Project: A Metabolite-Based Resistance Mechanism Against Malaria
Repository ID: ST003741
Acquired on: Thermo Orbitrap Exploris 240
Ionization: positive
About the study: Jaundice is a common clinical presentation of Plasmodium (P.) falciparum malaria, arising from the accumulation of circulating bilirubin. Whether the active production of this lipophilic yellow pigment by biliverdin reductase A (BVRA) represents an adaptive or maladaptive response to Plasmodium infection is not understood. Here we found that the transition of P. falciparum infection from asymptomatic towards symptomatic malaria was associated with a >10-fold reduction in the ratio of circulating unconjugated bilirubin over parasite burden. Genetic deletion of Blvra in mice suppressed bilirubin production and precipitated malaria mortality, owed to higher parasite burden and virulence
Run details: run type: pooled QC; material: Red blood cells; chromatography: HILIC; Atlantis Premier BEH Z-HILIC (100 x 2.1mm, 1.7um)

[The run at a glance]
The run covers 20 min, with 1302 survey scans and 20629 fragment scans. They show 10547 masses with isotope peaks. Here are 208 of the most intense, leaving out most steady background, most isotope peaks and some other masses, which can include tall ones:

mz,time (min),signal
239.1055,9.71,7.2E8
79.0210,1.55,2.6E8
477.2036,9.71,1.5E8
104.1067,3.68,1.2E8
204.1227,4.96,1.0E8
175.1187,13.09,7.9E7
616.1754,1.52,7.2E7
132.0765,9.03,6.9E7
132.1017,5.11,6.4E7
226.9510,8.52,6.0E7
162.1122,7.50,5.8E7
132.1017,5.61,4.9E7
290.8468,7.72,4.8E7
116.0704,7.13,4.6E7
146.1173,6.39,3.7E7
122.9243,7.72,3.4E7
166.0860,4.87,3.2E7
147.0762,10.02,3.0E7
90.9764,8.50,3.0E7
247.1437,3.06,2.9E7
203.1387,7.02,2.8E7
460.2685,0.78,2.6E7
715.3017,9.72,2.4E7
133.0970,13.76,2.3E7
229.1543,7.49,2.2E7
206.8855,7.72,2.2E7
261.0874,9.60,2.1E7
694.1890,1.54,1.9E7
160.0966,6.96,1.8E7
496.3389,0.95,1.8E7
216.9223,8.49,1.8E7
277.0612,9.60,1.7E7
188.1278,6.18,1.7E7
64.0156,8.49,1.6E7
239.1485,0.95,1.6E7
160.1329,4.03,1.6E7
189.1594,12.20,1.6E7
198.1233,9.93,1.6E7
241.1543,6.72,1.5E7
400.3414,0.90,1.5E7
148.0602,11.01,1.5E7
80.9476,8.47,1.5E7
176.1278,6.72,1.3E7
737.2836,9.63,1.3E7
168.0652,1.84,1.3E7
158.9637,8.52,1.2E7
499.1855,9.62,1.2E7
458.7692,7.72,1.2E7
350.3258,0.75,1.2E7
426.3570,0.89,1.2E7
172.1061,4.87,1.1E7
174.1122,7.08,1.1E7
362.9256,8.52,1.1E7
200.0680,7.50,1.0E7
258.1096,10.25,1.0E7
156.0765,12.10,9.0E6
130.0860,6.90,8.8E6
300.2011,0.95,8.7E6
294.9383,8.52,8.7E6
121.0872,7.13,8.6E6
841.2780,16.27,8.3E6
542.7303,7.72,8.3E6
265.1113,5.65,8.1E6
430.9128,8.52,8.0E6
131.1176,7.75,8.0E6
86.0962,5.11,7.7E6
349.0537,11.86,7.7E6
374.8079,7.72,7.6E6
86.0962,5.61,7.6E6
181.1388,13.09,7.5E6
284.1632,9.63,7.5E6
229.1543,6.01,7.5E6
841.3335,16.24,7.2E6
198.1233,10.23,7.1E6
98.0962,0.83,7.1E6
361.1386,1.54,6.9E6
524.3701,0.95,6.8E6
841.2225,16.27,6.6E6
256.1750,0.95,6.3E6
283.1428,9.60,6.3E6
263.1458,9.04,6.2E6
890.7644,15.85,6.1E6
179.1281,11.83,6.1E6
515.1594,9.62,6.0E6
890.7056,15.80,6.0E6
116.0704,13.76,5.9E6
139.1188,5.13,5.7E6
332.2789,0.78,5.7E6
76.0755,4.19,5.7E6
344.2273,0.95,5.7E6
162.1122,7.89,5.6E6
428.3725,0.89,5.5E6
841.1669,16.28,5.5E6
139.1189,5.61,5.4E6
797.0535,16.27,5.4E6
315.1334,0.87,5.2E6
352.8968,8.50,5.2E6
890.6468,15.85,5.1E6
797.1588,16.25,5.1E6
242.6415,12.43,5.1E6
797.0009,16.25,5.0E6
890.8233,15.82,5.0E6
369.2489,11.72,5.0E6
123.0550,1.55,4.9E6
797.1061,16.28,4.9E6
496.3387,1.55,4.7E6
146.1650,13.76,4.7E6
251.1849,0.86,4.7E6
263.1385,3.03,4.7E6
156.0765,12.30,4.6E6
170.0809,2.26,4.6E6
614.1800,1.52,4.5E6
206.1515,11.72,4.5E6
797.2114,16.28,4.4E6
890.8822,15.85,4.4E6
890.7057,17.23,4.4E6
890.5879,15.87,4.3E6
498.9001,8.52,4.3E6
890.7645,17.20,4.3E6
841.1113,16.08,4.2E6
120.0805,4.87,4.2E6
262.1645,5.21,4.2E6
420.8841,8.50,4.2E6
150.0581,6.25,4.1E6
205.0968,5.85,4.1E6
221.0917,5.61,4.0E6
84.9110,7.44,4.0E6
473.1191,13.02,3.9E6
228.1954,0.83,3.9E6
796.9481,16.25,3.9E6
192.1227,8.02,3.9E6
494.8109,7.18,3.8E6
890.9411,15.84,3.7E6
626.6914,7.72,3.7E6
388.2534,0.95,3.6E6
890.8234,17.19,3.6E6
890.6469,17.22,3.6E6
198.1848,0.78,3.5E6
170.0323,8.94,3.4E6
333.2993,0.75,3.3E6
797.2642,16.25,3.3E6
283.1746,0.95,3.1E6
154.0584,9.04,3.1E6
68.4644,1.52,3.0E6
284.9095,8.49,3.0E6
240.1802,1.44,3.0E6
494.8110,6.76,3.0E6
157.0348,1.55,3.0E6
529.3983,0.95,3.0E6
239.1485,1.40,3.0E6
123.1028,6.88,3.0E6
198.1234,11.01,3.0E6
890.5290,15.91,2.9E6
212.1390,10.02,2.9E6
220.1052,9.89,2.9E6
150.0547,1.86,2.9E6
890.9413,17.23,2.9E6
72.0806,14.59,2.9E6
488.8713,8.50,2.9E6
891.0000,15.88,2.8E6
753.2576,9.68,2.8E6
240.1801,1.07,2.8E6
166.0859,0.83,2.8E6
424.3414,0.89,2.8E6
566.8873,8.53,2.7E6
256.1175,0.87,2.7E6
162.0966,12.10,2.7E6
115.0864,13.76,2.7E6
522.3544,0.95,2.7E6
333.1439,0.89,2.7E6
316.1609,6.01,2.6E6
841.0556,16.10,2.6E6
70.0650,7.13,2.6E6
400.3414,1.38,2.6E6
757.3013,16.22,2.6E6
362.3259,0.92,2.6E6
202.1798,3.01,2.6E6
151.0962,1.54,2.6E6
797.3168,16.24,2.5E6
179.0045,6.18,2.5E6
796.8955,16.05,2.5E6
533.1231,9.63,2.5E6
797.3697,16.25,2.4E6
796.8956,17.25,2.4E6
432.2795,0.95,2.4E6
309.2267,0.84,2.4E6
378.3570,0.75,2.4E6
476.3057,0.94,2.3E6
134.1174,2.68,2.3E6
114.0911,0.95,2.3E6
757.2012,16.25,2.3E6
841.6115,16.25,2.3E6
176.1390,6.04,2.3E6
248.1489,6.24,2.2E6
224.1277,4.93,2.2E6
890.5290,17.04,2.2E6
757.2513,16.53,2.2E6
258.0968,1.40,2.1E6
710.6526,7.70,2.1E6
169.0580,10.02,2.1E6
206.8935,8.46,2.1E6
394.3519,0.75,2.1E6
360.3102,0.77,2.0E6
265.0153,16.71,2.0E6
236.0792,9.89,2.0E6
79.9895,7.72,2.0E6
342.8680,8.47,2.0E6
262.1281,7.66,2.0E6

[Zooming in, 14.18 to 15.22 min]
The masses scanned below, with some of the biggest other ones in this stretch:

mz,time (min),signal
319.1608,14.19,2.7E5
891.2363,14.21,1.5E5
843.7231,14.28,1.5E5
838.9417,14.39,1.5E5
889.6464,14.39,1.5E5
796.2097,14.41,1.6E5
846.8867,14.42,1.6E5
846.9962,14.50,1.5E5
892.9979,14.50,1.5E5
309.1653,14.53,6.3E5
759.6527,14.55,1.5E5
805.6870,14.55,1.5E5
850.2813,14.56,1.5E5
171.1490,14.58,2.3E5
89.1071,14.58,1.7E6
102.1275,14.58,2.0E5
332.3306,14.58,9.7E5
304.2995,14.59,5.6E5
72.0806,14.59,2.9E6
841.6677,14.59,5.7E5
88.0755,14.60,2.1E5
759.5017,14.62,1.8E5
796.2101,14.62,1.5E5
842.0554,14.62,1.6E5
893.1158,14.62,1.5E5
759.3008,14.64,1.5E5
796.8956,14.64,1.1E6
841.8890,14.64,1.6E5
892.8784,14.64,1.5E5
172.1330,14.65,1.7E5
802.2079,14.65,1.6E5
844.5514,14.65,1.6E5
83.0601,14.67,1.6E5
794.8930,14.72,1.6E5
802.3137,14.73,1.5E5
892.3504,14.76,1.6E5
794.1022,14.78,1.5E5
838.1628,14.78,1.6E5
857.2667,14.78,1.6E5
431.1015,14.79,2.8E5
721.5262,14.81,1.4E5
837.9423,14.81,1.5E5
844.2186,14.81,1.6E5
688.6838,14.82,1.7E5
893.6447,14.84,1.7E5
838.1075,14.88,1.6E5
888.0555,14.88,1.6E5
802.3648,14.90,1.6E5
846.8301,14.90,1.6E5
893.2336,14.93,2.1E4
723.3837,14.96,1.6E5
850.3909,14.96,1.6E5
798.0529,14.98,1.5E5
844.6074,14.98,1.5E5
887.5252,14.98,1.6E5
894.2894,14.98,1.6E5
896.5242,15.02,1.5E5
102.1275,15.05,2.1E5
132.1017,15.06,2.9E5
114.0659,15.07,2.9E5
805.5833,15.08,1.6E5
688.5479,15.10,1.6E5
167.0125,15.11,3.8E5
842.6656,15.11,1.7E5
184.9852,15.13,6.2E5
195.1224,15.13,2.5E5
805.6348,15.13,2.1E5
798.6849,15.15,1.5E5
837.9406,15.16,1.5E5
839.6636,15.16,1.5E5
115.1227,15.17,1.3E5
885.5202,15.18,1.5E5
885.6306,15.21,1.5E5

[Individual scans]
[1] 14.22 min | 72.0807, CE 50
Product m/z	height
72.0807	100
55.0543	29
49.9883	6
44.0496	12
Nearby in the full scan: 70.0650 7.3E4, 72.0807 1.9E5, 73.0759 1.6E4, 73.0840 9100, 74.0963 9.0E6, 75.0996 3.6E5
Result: C4H10N+; most likely C4H9N as [M+H]+. No structure assigned. (p = 0.80).
Candidates for C4H9N [M+H]+, with the chance of each:
- Pyrrolidine, C1CCNC1, p=0.18
- but-1-en-2-amine, C=C(N)CC, p=0.03
- N-methylprop-1-en-2-amine, C=C(C)NC, p=0.03
- none of these, p=0.76

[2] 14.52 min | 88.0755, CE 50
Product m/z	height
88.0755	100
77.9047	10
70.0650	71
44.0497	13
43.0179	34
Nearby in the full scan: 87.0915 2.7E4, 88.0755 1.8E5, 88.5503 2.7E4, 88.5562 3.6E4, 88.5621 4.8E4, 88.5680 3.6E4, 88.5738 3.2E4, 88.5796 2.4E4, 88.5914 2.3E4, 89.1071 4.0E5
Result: C4H10NO+; most likely C4H9NO as [M+H]+. No structure assigned. (p = 0.92).
Candidates for C4H9NO [M+H]+, with the chance of each:
- Dimethylacetamide, CC(=O)N(C)C, p=0.18
- 3-aminobutan-2-one, CC(=O)C(C)N, p=0.05
- none of these, p=0.77

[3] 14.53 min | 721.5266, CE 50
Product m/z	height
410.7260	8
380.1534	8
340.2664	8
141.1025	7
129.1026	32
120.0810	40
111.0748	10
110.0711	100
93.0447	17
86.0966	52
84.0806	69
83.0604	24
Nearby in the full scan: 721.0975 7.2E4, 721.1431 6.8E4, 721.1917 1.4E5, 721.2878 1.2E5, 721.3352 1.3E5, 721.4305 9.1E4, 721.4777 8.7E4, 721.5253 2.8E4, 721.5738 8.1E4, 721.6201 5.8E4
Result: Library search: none. Formula: undetermined. By mass alone: 129.1026 C6H13N2O+, 120.0810 C8H10N+, 110.0711 C5H8N3+, 86.0966 C5H12N+, 84.0806 C5H10N+. Possible markers: 120.0810 (phenylalanine immonium), 110.0711 (histidine immonium), 86.0966 (leucine or isoleucine immonium). The spectrum may be mixed.

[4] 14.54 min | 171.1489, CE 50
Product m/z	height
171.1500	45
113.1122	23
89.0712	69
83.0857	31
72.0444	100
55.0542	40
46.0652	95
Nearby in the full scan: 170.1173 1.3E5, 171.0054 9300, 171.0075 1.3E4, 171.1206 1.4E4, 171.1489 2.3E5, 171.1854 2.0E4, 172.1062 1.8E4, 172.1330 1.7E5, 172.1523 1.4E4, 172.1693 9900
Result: C9H18N2O, seen as [M+H]+; assigned to 3-Cyclohexyl-1,1-dimethylurea, CN(C)C(=O)NC1CCCCC1. (p = 0.92). Class: Organic carbonic acids and derivatives.
Candidates for C9H18N2O [M+H]+, with the chance of each:
- 3-Cyclohexyl-1,1-dimethylurea, CN(C)C(=O)NC1CCCCC1, p=0.92
- none of these, p=0.08

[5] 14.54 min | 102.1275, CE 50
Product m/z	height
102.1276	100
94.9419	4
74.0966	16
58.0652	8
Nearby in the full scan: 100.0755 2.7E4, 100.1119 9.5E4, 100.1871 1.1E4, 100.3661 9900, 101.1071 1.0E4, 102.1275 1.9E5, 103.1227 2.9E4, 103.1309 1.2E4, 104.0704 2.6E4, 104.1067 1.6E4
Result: C6H16N+; most likely C6H15N as [M+H]+. No structure assigned. (p = 0.78).
Candidates for C6H15N [M+H]+, with the chance of each:
- Triethylamine, CCN(CC)CC, p=0.41
- hexylamine, CCCCCCN, p=0.18
- none of these, p=0.41

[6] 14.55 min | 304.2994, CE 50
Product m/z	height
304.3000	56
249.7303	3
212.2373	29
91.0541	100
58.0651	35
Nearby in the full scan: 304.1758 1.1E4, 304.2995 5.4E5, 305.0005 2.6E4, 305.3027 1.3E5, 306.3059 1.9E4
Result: Benzododecinium, CCCCCCCCCCCC[N+](C)(C)Cc1ccccc1 or a close isomer (C21H38N, [M]+). (p = 0.97) Class: Benzene and substituted derivatives.

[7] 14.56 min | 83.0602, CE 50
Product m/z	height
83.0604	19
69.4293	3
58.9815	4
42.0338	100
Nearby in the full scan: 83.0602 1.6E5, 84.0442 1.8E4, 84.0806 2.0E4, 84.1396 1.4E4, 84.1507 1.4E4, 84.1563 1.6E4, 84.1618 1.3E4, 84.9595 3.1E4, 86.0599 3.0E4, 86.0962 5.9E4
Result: Ion formula C4H7N2+; adduct and structure open. A better scan would help confirm this. (p = 0.98)

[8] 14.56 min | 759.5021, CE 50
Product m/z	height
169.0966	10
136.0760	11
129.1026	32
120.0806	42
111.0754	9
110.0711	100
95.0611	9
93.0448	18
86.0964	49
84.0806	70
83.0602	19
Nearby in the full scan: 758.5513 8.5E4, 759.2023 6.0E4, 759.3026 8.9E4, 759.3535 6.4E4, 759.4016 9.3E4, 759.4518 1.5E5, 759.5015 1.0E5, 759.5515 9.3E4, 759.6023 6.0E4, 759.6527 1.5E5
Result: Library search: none. Formula: undetermined. By mass alone: 120.0806 C8H10N+, 110.0711 C5H8N3+, 86.0964 C5H12N+, 84.0806 C5H10N+, 83.0602 C4H7N2+. Possible markers: 120.0806 (phenylalanine immonium), 110.0711 (histidine immonium), 86.0964 (leucine or isoleucine immonium). The spectrum may be mixed.

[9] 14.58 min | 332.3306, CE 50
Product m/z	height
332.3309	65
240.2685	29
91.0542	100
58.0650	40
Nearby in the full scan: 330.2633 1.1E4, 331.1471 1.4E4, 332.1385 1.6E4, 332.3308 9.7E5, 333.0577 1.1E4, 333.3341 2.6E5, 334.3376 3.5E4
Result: Benzyl-dimethyl-tetradecylammonium, CCCCCCCCCCCCCC[N+](C)(C)Cc1ccccc1 or a close isomer (C23H42N, [M]+). (p = 0.97)

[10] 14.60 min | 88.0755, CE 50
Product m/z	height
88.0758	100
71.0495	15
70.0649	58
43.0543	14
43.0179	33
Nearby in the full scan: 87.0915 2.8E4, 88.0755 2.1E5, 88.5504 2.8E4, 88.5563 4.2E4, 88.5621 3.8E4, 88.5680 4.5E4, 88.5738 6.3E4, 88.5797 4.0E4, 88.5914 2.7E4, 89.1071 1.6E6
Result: C4H10NO+; most likely C4H9NO as [M+H]+. No structure assigned. (p = 0.93).
Candidates for C4H9NO [M+H]+, with the chance of each:
- 3-aminobutan-2-one, CC(=O)C(C)N, p=0.19
- none of these, p=0.81

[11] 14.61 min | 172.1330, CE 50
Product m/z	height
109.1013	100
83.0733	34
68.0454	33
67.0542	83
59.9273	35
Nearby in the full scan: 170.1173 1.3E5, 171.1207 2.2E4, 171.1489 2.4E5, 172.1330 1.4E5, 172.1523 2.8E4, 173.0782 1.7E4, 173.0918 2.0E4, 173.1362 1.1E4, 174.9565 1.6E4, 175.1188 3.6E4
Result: Ion formula C9H18NO2+; adduct and structure open. (p = 0.98).
Candidates for C9H17NO2 [M+H]+, with the chance of each:
- 1-Amino-4-ethylcyclohexanecarboxylic acid, CCC1CCC(N)(C(=O)O)CC1, p=0.28
- 1-amino-2-propan-2-ylcyclopentane-1-carboxylic acid, CC(C)C1CCCC1(N)C(=O)O, p=0.05
- none of these, p=0.67

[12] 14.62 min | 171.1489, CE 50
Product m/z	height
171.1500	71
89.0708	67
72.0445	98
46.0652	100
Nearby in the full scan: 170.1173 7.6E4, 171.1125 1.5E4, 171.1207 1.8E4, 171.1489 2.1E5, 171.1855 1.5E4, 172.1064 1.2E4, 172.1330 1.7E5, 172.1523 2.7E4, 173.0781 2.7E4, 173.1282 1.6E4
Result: C9H18N2O, seen as [M+H]+; assigned to 3-Cyclohexyl-1,1-dimethylurea, CN(C)C(=O)NC1CCCCC1. (p = 0.90). Class: Organic carbonic acids and derivatives.
Candidates for C9H18N2O [M+H]+, with the chance of each:
- 3-Cyclohexyl-1,1-dimethylurea, CN(C)C(=O)NC1CCCCC1, p=0.90
- none of these, p=0.10

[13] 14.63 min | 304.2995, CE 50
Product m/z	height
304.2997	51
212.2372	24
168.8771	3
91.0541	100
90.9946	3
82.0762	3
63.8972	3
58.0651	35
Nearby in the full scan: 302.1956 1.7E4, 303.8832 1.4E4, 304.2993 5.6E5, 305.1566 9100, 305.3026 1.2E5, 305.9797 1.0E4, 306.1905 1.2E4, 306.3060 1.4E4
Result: Ion formula C21H38N+; adduct and structure open. (p = 1.00) Class: Benzene and substituted derivatives.

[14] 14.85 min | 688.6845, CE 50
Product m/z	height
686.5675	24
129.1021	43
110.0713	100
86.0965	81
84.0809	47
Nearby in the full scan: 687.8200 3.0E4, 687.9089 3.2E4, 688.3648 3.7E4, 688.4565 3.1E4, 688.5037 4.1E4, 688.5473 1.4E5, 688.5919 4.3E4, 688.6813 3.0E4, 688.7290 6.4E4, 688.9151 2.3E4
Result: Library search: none. Formula: undetermined. By mass alone: 129.1021 C6H13N2O+, 110.0713 C5H8N3+, 86.0965 C5H12N+, 84.0809 C5H10N+. Possible markers: 110.0713 (histidine immonium), 86.0965 (leucine or isoleucine immonium), 84.0809 (lysine or pipecolate immonium). The spectrum may be mixed.

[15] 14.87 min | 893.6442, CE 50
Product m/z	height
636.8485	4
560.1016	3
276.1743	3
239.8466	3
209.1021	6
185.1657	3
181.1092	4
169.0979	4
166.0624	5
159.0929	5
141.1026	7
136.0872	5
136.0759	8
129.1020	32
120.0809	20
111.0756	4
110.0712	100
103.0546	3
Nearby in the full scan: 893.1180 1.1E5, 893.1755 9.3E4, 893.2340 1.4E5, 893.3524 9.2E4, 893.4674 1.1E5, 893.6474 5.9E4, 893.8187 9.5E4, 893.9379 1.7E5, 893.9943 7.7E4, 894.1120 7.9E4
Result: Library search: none. Formula: undetermined. By mass alone: 136.0872 C7H10N3+, 136.0759 C8H10NO+, 129.1020 C6H13N2O+, 120.0809 C8H10N+, 110.0712 C5H8N3+. Possible markers: 120.0809 (phenylalanine immonium), 110.0712 (histidine immonium). The spectrum may be mixed.

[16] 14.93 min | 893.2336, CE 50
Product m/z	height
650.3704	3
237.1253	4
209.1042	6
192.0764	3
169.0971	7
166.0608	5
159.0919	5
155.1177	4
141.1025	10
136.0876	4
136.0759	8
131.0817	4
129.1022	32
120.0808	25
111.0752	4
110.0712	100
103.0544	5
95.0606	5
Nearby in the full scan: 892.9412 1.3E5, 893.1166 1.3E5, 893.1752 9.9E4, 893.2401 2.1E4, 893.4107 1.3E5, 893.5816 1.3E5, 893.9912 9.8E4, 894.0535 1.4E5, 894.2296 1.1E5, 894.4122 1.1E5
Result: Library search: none. Formula: undetermined. By mass alone: 141.1025 C7H13N2O+, 136.0759 C8H10NO+, 129.1022 C6H13N2O+, 120.0808 C8H10N+, 110.0712 C5H8N3+. Possible markers: 120.0808 (phenylalanine immonium), 110.0712 (histidine immonium). The spectrum may be mixed.

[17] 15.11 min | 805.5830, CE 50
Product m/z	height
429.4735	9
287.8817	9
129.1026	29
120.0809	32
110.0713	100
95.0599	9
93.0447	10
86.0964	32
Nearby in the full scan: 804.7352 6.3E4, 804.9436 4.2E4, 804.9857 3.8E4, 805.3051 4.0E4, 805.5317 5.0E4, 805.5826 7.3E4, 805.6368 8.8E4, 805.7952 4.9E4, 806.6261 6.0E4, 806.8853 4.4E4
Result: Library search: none. Formula: undetermined. By mass alone: 129.1026 C6H13N2O+, 120.0809 C8H10N+, 110.0713 C5H8N3+, 93.0447 C5H5N2+, 86.0964 C5H12N+. Possible markers: 120.0809 (phenylalanine immonium), 110.0713 (histidine immonium), 86.0964 (leucine or isoleucine immonium). The spectrum may be mixed.

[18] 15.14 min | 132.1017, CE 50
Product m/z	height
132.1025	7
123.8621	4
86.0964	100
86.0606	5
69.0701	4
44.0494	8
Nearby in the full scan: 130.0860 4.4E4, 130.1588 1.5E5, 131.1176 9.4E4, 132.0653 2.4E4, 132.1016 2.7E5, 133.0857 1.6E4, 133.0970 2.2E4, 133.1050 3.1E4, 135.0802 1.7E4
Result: Likely Leucine, CC(C)CC(N)C(=O)O or a close isomer (C6H13NO2, [M+H]+). (p = 0.82) Class: Carboxylic acids and derivatives.

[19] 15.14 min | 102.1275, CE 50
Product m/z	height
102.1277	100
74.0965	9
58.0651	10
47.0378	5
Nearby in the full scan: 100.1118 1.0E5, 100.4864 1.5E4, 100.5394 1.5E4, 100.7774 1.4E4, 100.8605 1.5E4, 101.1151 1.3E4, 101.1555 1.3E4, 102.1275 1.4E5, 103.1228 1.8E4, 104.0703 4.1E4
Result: C6H16N+; most likely C6H15N as [M+H]+. No structure assigned. (p = 0.78).
Candidates for C6H15N [M+H]+, with the chance of each:
- Triethylamine, CCN(CC)CC, p=0.41
- hexylamine, CCCCCCN, p=0.25
- methanidyl(pentan-2-yl)azanium, [CH2-][NH2+]C(C)CCC, p=0.07
- none of these, p=0.27

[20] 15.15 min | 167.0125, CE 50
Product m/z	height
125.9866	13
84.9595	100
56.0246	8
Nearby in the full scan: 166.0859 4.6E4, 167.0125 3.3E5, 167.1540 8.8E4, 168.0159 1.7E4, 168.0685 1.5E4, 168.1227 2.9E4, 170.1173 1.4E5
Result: Probably not a sample metabolite as such: calcium adduct ion, CaC5H7N2O2+. A better scan would help confirm this. (p = 0.87)

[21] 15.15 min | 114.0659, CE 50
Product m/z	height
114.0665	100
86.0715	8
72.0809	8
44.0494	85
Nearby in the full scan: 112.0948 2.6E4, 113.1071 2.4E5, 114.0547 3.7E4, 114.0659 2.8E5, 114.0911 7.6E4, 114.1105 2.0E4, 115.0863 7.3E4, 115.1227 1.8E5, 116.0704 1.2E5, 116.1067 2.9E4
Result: [M+H]+ of C4H7N3O, probably Creatinine, CN1CC(=O)NC1=N. (p = 0.87). Class: Carboxylic acids and derivatives.
Candidates for C4H7N3O [M+H]+, with the chance of each:
- Creatinine, CN1CC(=O)NC1=N, p=0.87
- none of these, p=0.13

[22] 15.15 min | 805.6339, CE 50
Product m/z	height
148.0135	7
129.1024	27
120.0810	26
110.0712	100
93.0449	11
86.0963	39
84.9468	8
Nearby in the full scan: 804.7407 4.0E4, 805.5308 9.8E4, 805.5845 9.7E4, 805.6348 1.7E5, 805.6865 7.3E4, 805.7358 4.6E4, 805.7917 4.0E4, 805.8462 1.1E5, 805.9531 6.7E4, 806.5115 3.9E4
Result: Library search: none. Formula: undetermined. By mass alone: 129.1024 C6H13N2O+, 120.0810 C8H10N+, 110.0712 C5H8N3+, 93.0449 C5H5N2+, 86.0963 C5H12N+. Possible markers: 120.0810 (phenylalanine immonium), 110.0712 (histidine immonium), 86.0963 (leucine or isoleucine immonium). The spectrum may be mixed.

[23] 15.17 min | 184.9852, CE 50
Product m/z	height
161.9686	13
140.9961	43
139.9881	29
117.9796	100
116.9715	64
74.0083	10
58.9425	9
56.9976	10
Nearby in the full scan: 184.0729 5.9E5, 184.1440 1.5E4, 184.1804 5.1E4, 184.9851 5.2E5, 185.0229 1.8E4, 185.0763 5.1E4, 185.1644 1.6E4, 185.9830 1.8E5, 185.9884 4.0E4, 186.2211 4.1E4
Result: Reads as inorganic or metal-containing ion. (p = 0.80)

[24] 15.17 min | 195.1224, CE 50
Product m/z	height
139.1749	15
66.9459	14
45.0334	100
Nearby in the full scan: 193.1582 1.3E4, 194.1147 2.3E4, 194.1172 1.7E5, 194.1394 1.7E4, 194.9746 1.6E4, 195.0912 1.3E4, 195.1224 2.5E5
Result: C8H19O5+; most likely C8H18O5 as [M+H]+. No structure assigned. (p = 0.71)

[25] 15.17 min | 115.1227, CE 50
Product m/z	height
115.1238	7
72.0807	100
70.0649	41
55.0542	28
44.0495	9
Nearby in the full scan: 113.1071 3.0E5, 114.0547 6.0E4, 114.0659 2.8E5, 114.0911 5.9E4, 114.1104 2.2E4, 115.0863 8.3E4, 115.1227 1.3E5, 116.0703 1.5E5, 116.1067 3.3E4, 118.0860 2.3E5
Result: C6H15N2+; most likely C6H14N2 as [M+H]+. No structure assigned. (p = 0.74).
Candidates for C6H14N2 [M+H]+, with the chance of each:
- 2,4,5-trimethylimidazolidine, CC1NC(C)C(C)N1, p=0.05
- 2-methyl-1,3-diazepane, CC1NCCCCN1, p=0.04
- N'-ethenylbutane-1,4-diamine, C=CNCCCCN, p=0.04
- 2-(aziridin-1-yl)-2-methylpropan-1-amine, CC(C)(CN)N1CC1, p=0.03
- none of these, p=0.84

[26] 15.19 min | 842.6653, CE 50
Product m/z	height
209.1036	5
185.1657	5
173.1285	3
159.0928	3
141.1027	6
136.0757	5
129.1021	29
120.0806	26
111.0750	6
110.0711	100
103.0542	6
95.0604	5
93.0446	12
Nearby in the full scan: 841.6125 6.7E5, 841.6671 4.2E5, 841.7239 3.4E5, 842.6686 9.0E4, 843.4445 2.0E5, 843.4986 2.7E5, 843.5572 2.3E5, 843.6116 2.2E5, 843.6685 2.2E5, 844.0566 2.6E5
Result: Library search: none. Formula: undetermined. By mass alone: 129.1021 C6H13N2O+, 120.0806 C8H10N+, 110.0711 C5H8N3+, 103.0542 C8H7+, 93.0446 C5H5N2+. Possible markers: 120.0806 (phenylalanine immonium), 110.0711 (histidine immonium). The spectrum may be mixed.

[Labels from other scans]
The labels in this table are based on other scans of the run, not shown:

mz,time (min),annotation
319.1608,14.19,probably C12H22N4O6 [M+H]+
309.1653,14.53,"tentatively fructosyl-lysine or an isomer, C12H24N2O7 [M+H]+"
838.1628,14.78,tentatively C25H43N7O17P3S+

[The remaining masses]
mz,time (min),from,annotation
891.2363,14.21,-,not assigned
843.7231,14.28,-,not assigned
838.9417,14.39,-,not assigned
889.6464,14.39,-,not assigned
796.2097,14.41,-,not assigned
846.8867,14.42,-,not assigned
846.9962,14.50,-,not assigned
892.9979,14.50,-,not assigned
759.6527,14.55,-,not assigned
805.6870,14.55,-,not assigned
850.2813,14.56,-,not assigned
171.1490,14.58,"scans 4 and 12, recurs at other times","3-Cyclohexyl-1,1-dimethylurea, C9H18N2O [M+H]+ (perhaps background, or a peak's tail)"
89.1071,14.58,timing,probably [M+NH4]+ of the molecule that gives 72.0806 (C4H9N)
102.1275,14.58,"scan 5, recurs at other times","probably C6H15N [M+H]+ (perhaps background, or a peak's tail)"
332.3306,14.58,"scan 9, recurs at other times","Benzyl-dimethyl-tetradecylammonium or an isomer, C23H42N [M]+, usually a lab contaminant (perhaps background, or a peak's tail)"
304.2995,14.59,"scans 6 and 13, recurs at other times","Benzododecinium or an isomer, C21H38N [M]+, usually a lab contaminant (perhaps background, or a peak's tail)"
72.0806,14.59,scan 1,probably C4H9N [M+H]+
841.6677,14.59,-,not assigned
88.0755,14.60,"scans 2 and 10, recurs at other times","probably C4H9NO [M+H]+ (perhaps background, or a peak's tail)"
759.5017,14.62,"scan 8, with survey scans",probably an isotope peak of 757.5022
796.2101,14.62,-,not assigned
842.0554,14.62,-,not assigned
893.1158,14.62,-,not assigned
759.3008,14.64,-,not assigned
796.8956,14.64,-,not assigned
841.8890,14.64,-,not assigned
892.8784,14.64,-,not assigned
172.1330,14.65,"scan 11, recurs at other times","C9H18NO2+ (perhaps background, or a peak's tail)"
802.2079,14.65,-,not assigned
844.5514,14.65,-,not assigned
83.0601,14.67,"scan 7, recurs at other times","probably C4H7N2+ (perhaps background, or a peak's tail)"
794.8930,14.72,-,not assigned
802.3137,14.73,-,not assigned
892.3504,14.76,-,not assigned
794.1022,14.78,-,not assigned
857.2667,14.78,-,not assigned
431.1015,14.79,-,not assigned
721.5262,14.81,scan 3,not assigned
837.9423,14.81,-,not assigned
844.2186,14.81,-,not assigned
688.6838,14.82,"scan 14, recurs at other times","not assigned (perhaps background, or a peak's tail)"
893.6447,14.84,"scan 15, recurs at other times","not assigned (perhaps background, or a peak's tail)"
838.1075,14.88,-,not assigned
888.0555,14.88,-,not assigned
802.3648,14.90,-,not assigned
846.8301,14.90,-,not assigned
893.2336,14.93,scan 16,not assigned
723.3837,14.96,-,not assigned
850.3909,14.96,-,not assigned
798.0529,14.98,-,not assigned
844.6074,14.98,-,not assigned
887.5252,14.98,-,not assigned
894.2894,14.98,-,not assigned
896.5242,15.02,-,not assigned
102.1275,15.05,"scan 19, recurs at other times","probably C6H15N [M+H]+ (perhaps background, or a peak's tail)"
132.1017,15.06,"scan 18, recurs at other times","likely Leucine or an isomer, C6H13NO2 [M+H]+ (perhaps background, or a peak's tail)"
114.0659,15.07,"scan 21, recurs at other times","likely Creatinine, C4H7N3O [M+H]+ (perhaps background, or a peak's tail)"
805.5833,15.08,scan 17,not assigned
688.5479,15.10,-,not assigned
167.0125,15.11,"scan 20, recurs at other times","probably a calcium adduct ion (perhaps background, or a peak's tail)"
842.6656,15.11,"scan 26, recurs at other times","not assigned (perhaps background, or a peak's tail)"
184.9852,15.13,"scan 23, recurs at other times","probably an inorganic or metal-containing ion (perhaps background, or a peak's tail)"
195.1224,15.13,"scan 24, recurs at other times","probably C8H18O5 [M+H]+ (perhaps background, or a peak's tail)"
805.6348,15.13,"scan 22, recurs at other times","not assigned (perhaps background, or a peak's tail)"
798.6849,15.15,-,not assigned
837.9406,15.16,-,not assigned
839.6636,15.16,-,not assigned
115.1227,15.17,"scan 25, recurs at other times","probably C6H14N2 [M+H]+ (perhaps background, or a peak's tail)"
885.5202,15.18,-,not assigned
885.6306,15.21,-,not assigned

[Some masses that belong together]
- At 14.59 min, 2 masses probably come from one molecule, C4H9N: 72.0806 [M+H]+ and 89.1071 [M+NH4]+.